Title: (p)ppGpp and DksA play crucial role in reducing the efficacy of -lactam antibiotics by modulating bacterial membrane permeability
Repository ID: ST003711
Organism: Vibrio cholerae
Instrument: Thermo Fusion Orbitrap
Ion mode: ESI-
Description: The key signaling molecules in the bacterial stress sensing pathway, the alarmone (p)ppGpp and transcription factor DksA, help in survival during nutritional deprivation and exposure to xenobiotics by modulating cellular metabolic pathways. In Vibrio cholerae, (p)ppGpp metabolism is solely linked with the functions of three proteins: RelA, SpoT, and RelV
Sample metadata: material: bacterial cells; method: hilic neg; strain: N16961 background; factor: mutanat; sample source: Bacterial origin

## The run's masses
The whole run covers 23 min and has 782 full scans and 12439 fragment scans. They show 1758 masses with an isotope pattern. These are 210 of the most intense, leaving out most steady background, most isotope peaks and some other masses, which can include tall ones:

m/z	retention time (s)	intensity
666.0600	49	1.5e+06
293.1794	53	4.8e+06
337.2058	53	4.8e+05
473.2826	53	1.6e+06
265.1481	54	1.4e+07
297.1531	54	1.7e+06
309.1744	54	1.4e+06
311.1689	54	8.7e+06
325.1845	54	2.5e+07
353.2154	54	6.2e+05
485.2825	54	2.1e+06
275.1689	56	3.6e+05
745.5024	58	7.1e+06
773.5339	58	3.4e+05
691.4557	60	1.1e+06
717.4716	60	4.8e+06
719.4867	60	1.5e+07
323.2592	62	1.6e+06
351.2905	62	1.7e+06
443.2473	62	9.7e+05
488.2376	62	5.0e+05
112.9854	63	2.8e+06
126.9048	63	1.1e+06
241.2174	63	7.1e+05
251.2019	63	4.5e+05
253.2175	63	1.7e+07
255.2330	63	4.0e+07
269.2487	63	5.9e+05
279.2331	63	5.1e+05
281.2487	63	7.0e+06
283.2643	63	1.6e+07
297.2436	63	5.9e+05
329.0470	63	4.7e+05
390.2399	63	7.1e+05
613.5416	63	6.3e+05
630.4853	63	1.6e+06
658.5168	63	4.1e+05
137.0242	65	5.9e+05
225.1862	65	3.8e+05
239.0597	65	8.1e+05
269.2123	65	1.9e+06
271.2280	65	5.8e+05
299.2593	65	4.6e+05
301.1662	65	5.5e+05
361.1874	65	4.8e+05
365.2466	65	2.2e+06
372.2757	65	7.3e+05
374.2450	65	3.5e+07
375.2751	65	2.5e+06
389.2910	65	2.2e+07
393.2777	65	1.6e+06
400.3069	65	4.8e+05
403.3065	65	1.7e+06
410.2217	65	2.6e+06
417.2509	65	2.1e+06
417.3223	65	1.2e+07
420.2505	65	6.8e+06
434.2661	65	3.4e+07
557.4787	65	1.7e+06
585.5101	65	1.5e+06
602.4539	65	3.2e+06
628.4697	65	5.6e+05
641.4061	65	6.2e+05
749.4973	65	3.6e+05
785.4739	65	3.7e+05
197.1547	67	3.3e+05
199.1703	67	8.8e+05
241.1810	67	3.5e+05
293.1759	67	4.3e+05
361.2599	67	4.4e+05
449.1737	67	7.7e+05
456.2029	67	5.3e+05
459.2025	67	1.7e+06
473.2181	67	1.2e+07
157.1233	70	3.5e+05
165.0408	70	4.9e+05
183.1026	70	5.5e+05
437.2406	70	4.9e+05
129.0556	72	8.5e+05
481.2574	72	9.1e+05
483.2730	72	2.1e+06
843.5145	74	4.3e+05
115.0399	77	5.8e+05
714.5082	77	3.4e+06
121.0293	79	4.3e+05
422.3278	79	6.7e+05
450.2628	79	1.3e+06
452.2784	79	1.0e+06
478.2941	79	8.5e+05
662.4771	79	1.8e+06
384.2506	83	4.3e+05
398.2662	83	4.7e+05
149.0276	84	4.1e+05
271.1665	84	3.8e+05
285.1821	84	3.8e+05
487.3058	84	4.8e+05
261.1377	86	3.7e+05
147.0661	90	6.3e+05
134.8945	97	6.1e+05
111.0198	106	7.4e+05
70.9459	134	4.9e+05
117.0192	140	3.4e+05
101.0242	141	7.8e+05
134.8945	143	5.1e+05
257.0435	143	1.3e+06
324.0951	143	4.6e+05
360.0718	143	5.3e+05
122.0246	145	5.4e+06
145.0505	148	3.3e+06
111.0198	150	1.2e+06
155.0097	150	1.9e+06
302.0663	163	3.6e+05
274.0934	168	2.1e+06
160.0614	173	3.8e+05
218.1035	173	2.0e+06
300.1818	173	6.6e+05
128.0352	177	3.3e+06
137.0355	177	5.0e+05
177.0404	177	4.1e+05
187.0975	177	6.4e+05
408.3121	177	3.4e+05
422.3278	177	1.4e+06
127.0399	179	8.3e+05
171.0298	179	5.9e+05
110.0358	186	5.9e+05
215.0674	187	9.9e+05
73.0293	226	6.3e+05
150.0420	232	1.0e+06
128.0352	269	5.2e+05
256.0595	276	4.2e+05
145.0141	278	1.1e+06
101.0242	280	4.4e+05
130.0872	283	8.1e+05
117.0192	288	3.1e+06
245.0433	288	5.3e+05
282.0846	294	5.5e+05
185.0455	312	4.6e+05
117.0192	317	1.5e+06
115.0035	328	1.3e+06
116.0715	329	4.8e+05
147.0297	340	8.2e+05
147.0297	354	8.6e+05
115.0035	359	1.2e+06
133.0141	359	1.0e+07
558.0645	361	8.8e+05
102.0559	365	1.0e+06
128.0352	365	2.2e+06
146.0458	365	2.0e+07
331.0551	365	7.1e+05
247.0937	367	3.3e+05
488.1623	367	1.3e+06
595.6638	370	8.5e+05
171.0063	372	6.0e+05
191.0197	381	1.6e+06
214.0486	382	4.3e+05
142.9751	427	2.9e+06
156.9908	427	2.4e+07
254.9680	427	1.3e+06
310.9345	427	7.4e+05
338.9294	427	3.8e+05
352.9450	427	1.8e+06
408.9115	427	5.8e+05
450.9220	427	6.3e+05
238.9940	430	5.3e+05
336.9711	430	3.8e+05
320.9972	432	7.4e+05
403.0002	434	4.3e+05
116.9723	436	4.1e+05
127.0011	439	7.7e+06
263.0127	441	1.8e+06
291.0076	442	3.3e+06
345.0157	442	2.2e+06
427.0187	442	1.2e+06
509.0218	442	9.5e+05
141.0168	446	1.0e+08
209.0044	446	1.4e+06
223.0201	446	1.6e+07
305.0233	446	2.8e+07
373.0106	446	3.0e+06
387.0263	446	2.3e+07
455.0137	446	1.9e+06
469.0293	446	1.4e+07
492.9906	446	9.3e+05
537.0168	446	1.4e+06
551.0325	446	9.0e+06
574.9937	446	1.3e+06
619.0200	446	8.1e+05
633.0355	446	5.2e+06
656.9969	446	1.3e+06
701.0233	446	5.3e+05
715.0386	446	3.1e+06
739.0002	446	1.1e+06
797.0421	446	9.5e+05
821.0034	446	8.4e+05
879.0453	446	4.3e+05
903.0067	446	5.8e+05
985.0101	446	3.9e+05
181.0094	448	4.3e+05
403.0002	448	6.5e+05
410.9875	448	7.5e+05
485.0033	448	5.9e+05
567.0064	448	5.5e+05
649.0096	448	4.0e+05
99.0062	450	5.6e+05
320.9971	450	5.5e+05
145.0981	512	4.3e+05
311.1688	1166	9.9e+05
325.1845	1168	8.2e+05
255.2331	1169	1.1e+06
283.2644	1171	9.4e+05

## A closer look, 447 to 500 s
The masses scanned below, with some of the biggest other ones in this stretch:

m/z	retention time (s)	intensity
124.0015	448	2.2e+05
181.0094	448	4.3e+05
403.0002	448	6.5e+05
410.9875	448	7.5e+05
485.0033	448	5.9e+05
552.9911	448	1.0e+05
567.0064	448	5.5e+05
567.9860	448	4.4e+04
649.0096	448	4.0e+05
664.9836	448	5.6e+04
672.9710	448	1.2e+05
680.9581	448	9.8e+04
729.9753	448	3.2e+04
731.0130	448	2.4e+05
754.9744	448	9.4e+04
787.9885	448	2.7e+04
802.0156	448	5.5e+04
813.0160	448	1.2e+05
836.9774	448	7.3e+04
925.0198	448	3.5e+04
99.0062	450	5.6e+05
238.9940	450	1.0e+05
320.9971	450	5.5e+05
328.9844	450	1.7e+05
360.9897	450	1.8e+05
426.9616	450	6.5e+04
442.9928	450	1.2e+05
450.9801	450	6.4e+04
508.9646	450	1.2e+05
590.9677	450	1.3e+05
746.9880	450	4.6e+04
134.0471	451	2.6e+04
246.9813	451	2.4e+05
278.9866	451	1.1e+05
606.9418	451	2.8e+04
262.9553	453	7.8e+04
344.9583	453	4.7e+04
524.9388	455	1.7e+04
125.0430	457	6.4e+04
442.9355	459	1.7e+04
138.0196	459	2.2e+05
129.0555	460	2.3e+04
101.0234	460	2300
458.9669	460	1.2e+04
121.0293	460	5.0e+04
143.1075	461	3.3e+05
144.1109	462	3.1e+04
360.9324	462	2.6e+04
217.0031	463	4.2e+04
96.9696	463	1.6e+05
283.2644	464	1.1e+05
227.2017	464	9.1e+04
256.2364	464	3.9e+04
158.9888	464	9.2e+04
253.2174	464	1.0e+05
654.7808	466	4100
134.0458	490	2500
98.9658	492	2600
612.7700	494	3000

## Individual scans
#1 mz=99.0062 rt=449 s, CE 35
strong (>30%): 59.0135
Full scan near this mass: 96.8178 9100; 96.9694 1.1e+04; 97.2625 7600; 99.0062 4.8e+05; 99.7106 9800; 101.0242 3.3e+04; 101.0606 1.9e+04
Reads as salt cluster ion (C2H4O3Na-). A better scan would help confirm this.

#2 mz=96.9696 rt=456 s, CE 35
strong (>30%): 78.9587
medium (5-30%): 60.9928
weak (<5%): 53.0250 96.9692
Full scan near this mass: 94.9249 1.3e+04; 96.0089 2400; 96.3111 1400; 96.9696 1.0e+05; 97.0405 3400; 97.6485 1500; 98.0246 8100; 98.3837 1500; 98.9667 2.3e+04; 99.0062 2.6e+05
Composition H2O4P-; not identified further. Possibly formed in the source.
Annotated peaks:
m/z 78.9587 O3P-
m/z 96.9692 precursor

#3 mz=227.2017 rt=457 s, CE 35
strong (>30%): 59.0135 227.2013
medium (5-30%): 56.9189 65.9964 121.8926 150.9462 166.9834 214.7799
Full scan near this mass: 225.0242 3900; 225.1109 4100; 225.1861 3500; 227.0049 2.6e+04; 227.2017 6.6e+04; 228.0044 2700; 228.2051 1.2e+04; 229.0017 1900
Ion C14H27O2-, likely [M-H]- of C14H28O2; structure open.
Annotated peaks:
m/z 59.0135 C2H3O2-
m/z 227.2013 precursor
Candidates for C14H28O2 [M-H]-, with the chance of each:
Dodecyl acetate, CCCCCCCCCCCCOC(C)=O 25%
not listed 75%

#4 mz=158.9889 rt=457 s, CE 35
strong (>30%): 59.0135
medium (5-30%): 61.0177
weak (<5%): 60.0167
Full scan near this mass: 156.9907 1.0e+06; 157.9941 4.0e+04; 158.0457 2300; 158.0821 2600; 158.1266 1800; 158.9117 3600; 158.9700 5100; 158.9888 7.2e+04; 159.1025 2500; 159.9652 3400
Tentative formulas, best first: C3H8ClO3S- 0.11.

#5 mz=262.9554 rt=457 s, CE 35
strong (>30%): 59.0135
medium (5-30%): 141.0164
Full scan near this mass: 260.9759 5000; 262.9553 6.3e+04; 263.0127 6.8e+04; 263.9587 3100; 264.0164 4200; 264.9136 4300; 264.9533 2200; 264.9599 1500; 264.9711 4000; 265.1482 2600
Reads as salt cluster ion (C4H6O8ClNa2-). The spectrum may be mixed.

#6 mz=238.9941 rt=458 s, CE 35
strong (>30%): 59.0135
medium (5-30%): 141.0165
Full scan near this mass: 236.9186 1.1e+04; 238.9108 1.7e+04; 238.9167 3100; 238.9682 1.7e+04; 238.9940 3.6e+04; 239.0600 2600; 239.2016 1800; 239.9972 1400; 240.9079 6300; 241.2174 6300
Reads as salt cluster ion (C4H9O8PNa-). The spectrum may be mixed.

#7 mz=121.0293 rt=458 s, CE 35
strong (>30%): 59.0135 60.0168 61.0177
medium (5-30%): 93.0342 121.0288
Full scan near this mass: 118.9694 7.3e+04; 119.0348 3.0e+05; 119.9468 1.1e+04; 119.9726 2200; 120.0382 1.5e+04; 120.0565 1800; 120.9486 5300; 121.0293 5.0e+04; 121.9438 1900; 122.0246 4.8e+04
Ion C7H5O2-, likely [M-H]- of C7H6O2; structure open.

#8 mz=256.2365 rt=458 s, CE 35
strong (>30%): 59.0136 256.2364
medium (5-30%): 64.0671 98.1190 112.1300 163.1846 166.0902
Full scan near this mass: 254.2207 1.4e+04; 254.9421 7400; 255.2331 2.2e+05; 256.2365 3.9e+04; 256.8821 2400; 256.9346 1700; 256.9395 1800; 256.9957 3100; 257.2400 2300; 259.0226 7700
Composition C16H31O2-; not identified further. The selected precursor is its M+1 isotope peak.

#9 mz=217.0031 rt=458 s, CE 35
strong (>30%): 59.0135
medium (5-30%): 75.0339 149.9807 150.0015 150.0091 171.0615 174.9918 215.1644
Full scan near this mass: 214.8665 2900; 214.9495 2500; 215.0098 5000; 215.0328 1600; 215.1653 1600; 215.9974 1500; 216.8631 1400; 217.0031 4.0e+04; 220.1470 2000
Neutral losses: C2H2O to 174.9918.

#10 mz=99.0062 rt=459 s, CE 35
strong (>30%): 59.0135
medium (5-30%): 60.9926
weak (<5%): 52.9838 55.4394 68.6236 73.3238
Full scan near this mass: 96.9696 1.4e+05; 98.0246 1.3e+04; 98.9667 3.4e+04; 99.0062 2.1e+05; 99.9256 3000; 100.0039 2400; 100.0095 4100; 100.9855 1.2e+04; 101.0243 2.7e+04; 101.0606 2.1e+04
Reads as salt cluster ion (C2H4O3Na-). A better scan would help confirm this.

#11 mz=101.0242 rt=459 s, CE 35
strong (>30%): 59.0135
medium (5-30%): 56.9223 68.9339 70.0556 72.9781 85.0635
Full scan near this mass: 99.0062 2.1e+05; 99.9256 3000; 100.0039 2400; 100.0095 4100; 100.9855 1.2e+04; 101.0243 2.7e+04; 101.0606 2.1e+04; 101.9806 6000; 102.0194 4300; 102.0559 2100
Best ion formula, uncertain: C4H5O3-. The spectrum may be mixed.
Annotated peaks:
m/z 59.0135 C2H3O2-

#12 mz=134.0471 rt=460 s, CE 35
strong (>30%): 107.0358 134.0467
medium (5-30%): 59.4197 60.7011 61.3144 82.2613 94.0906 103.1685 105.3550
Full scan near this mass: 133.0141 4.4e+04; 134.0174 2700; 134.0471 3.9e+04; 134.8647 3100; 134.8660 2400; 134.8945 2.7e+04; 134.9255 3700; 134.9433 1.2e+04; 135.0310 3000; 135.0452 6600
Composition C5H4N5-; not identified further. A better scan would help confirm this. Some main peaks are unassigned, so the spectrum may be mixed.

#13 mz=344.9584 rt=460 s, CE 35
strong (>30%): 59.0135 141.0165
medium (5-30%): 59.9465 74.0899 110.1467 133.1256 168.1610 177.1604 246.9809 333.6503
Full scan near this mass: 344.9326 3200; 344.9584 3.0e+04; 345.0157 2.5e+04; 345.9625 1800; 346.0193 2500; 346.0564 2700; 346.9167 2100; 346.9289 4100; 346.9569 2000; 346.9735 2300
Neutral losses: H3PO4 to 246.9809.

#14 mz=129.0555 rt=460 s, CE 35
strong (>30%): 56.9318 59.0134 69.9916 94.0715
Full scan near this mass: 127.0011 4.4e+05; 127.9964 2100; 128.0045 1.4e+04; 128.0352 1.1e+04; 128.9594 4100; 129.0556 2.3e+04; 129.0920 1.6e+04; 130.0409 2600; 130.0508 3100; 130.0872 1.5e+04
Composition C6H9O3-; not identified further. A better scan would help confirm this. Some main peaks are unassigned, so the spectrum may be mixed. The spectrum may be mixed.

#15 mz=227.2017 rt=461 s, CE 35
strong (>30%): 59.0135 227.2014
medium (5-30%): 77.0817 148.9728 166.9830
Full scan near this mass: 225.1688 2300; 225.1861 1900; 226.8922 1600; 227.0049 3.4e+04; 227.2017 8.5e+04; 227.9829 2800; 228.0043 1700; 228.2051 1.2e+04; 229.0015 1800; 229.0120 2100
Ion C14H27O2-, likely [M-H]- of C14H28O2; structure open.
Annotated peaks:
m/z 59.0135 C2H3O2-
m/z 227.2014 precursor
Candidates for C14H28O2 [M-H]-, with the chance of each:
Dodecyl acetate, CCCCCCCCCCCCOC(C)=O 11%
Myristic acid, CCCCCCCCCCCCCC(=O)O 10%
not listed 79%

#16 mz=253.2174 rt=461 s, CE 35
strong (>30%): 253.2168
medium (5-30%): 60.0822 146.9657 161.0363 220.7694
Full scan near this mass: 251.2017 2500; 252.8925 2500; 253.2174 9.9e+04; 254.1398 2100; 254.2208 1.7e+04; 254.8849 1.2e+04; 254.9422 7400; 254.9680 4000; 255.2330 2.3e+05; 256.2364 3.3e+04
Best ion formula, uncertain: C16H29O2-.

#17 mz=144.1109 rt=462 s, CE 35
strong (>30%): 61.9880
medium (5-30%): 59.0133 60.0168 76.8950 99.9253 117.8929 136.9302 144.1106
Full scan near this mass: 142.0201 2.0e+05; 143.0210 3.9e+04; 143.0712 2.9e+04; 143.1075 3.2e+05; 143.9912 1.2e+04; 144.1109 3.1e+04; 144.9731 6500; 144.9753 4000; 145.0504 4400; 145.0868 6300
Composition C8H15O2-; not identified further. The selected precursor is its M+1 isotope peak.

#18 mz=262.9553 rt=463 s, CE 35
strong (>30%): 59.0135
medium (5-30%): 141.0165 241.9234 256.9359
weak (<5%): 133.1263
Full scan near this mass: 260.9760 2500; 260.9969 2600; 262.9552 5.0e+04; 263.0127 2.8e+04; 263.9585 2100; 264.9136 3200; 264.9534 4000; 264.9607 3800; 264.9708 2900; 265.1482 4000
Reads as salt cluster ion (C4H6O8ClNa2-). A better scan would help confirm this.

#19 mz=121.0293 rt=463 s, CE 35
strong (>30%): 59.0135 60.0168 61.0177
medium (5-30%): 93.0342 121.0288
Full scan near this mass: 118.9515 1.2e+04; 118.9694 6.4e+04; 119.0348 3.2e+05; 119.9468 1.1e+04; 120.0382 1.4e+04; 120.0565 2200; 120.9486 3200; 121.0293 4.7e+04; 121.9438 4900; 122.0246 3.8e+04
Ion C7H5O2-, likely [M-H]- of C7H6O2; structure open.

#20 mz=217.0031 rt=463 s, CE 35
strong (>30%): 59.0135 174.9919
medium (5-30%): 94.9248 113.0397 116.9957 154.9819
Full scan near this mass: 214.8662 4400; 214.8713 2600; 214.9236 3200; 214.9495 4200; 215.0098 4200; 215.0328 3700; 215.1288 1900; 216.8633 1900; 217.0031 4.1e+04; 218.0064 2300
Neutral losses: C2H2O to 174.9919.

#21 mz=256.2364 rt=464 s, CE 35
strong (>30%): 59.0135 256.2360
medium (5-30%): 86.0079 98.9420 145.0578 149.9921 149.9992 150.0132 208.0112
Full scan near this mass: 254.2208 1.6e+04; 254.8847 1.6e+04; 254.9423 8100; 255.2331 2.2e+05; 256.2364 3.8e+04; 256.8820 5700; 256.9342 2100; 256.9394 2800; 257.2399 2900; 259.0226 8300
Ion C16H31O2-, likely [M-H]- of C16H32O2; structure open. The selected precursor is its M+1 isotope peak.

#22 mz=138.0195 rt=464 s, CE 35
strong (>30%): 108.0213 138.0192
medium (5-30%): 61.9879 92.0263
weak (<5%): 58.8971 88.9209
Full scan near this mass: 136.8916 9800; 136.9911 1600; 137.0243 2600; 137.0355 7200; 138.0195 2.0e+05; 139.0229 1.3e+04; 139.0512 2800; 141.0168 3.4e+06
Ion C6H4NO3-, likely [M-H]- of C6H5NO3; structure open.

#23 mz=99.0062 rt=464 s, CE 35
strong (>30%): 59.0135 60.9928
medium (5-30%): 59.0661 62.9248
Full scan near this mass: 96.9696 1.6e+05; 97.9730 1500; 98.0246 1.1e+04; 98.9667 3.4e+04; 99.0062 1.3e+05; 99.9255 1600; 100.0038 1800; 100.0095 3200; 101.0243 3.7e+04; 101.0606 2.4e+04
Reads as salt cluster ion (C2H4O3Na-). A better scan would help confirm this.

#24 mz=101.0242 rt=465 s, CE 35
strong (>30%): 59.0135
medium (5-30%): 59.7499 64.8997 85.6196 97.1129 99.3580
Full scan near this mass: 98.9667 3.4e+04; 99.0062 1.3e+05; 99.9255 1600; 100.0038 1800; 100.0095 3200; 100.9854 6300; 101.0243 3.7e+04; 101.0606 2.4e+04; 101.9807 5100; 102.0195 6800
Composition C4H5O3-; not identified further. A better scan would help confirm this.
Annotated peaks:
m/z 59.0135 C2H3O2-

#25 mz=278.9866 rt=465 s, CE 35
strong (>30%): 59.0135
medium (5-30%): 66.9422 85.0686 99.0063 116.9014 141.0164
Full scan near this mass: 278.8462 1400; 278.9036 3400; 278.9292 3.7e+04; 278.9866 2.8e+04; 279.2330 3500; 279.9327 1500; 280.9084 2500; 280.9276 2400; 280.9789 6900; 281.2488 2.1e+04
Reads as salt cluster ion (C4H10O9PNa2-). The spectrum may be mixed.

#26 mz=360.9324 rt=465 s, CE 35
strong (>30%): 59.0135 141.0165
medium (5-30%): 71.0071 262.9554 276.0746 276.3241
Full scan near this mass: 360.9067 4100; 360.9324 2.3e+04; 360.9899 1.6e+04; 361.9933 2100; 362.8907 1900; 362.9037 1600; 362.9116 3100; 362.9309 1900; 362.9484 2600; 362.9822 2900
Neutral losses: H3PO4 to 262.9554.

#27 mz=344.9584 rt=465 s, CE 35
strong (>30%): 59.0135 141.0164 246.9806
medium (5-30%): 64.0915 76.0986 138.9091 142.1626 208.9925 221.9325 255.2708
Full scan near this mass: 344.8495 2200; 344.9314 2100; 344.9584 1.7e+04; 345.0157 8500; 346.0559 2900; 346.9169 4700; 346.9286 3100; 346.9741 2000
Neutral losses: H3PO4 to 246.9806.

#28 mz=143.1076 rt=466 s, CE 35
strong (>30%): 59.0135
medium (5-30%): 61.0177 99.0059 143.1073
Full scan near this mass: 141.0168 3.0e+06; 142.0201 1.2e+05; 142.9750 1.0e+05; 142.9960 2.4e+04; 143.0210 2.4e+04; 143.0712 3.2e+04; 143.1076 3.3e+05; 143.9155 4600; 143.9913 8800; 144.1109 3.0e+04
Ion C8H15O2-, likely [M-H]- of C8H16O2; structure open.
Annotated peaks:
m/z 59.0135 C2H3O2-
m/z 143.1073 precursor
Candidates for C8H16O2 [M-H]-, with the chance of each:
octanoate, CCCCCCCC(=O)O 27%
Hexyl acetate, CCCCCCOC(C)=O 6%
not listed 67%

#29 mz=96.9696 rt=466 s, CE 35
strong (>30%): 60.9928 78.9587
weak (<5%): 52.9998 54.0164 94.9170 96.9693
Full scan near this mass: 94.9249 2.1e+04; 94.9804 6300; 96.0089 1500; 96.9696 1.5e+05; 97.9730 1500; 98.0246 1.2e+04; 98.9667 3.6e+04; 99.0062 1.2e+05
Composition H2O4P-; not identified further. Possibly formed in the source.
Annotated peaks:
m/z 78.9587 O3P-
m/z 96.9693 precursor

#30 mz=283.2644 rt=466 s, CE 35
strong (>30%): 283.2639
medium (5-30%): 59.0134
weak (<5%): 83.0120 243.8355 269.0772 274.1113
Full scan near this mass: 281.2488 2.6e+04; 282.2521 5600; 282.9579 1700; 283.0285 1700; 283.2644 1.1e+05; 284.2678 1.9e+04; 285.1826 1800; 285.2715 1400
Composition C18H35O2-; not identified further.

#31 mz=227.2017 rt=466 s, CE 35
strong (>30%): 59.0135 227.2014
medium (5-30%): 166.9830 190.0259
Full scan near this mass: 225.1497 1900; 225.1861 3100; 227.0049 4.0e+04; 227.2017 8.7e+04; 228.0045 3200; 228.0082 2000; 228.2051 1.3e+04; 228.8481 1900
Ion C14H27O2-, likely [M-H]- of C14H28O2; structure open.
Annotated peaks:
m/z 59.0135 C2H3O2-
m/z 227.2014 precursor
Candidates for C14H28O2 [M-H]-, with the chance of each:
Dodecyl acetate, CCCCCCCCCCCCOC(C)=O 25%
dodecan-6-yl acetate, CCCCCCC(CCCCC)OC(C)=O 4%
10-methylundecyl acetate, CC(=O)OCCCCCCCCCC(C)C 3%
not listed 68%

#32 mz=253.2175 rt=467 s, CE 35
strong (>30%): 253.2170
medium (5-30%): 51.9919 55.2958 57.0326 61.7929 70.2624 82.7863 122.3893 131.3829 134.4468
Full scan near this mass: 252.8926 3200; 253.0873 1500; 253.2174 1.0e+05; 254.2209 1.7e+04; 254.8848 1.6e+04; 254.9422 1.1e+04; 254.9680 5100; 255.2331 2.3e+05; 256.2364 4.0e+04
Best ion formula, uncertain: C16H29O2-. A better scan would help confirm this.

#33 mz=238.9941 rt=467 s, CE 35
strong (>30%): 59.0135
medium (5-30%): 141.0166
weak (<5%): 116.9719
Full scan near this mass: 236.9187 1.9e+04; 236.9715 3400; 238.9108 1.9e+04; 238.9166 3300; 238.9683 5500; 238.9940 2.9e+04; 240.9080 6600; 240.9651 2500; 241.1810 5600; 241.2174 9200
Reads as salt cluster ion (C4H9O8PNa-).

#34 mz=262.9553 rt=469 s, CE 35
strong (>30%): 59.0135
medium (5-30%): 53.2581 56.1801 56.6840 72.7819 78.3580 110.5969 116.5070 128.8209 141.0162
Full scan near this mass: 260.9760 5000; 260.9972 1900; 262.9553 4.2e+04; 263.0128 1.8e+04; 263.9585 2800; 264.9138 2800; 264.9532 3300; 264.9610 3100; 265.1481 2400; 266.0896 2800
Reads as salt cluster ion (C4H6O8ClNa2-).

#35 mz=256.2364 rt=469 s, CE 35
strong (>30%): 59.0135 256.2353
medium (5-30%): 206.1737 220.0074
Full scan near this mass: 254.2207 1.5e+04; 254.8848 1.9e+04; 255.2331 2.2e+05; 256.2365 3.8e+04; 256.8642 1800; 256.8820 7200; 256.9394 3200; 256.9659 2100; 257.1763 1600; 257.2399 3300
Ion C16H31O2-, likely [M-H]- of C16H32O2; structure open. The selected precursor is its M+1 isotope peak.

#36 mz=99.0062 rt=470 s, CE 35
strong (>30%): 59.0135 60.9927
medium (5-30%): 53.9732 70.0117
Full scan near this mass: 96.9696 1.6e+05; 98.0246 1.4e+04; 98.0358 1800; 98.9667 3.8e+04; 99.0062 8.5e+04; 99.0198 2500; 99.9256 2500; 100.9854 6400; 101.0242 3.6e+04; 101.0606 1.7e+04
Reads as salt cluster ion (C2H4O3Na-). A better scan would help confirm this.

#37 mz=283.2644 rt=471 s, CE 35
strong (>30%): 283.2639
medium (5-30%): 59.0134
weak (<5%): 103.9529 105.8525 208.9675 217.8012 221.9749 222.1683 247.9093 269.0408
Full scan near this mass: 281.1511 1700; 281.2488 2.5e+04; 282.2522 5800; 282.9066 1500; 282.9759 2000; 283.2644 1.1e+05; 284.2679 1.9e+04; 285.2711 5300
Composition C18H35O2-; not identified further.

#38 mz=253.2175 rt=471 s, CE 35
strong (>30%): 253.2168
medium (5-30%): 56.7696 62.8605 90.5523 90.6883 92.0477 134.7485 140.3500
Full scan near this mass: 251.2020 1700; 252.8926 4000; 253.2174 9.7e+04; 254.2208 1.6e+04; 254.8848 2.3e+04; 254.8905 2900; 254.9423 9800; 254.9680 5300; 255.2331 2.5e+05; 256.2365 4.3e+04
Best ion formula, uncertain: C16H29O2-. A better scan would help confirm this.

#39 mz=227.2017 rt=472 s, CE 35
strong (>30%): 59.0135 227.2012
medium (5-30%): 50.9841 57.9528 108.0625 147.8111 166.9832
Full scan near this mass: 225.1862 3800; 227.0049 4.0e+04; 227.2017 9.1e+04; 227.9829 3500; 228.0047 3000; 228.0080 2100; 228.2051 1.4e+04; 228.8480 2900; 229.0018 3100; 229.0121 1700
Ion C14H27O2-, likely [M-H]- of C14H28O2; structure open.
Annotated peaks:
m/z 59.0135 C2H3O2-
m/z 227.2012 precursor
Candidates for C14H28O2 [M-H]-, with the chance of each:
Dodecyl acetate, CCCCCCCCCCCCOC(C)=O 25%
not listed 75%

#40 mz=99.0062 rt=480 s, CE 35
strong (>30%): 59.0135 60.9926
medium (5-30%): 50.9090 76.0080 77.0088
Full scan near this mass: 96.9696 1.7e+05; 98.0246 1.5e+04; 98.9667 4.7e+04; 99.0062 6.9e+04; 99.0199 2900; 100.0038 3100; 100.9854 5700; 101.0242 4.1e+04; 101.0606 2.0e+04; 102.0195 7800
Reads as salt cluster ion (C2H4O3Na-). A better scan would help confirm this.

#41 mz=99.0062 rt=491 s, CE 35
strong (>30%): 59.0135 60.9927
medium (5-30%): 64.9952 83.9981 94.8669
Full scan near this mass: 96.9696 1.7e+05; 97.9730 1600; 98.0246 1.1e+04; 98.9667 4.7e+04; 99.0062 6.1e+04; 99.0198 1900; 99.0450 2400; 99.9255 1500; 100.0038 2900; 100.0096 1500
Reads as salt cluster ion (C2H4O3Na-). A better scan would help confirm this.

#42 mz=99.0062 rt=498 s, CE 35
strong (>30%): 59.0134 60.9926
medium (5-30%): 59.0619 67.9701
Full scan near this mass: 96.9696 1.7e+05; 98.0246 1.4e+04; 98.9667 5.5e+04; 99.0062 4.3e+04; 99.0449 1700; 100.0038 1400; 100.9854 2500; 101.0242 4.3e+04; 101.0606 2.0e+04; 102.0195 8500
Reads as salt cluster ion (C2H4O3Na-). A better scan would help confirm this. The spectrum may be mixed.

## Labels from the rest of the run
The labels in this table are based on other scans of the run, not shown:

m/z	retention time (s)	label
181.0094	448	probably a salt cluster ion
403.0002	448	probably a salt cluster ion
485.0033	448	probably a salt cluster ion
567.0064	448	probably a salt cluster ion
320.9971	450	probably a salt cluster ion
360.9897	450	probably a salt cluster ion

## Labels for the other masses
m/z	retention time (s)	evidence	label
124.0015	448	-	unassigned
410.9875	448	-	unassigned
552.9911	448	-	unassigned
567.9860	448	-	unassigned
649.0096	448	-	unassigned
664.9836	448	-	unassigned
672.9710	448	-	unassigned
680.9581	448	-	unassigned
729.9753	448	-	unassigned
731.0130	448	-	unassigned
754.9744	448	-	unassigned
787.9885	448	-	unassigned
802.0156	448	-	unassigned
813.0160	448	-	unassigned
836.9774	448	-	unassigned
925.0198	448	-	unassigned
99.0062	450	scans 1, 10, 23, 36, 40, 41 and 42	probably a salt cluster ion
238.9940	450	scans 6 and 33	probably a salt cluster ion
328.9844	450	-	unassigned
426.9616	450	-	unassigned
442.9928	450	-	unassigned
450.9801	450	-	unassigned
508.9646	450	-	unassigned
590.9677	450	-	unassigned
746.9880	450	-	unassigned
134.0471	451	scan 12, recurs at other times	probably C5H4N5- (the spectrum may be mixed) (perhaps background, or a peak's tail)
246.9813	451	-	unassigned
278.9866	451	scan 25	probably a salt cluster ion
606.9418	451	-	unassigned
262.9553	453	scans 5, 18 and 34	probably a salt cluster ion
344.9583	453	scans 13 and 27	unassigned
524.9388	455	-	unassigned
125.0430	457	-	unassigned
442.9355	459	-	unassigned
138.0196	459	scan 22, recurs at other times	probably C6H5NO3 [M-H]- (perhaps background, or a peak's tail)
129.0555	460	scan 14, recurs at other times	probably C6H9O3- (the spectrum may be mixed) (perhaps background, or a peak's tail)
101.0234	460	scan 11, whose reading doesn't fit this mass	unassigned
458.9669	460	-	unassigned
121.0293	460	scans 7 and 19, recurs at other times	probably C7H6O2 [M-H]- (perhaps background, or a peak's tail)
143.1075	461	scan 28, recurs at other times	probably C8H16O2 [M-H]- (perhaps background, or a peak's tail)
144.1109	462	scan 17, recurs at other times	perhaps an isotope peak of C8H15O2- (perhaps background, or a peak's tail)
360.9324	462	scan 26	unassigned
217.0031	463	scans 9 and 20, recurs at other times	unassigned (perhaps background, or a peak's tail)
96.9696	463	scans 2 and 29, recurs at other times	probably H2O4P- (perhaps background, or a peak's tail)
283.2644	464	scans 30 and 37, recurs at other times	probably C18H35O2- (perhaps background, or a peak's tail)
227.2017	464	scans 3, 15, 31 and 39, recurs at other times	probably C14H28O2 [M-H]- (perhaps background, or a peak's tail)
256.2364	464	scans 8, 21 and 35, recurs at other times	perhaps an isotope peak of C16H31O2- (perhaps background, or a peak's tail)
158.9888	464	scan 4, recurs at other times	unassigned (perhaps background, or a peak's tail)
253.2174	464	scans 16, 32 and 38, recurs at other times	tentatively C16H29O2- (perhaps background, or a peak's tail)
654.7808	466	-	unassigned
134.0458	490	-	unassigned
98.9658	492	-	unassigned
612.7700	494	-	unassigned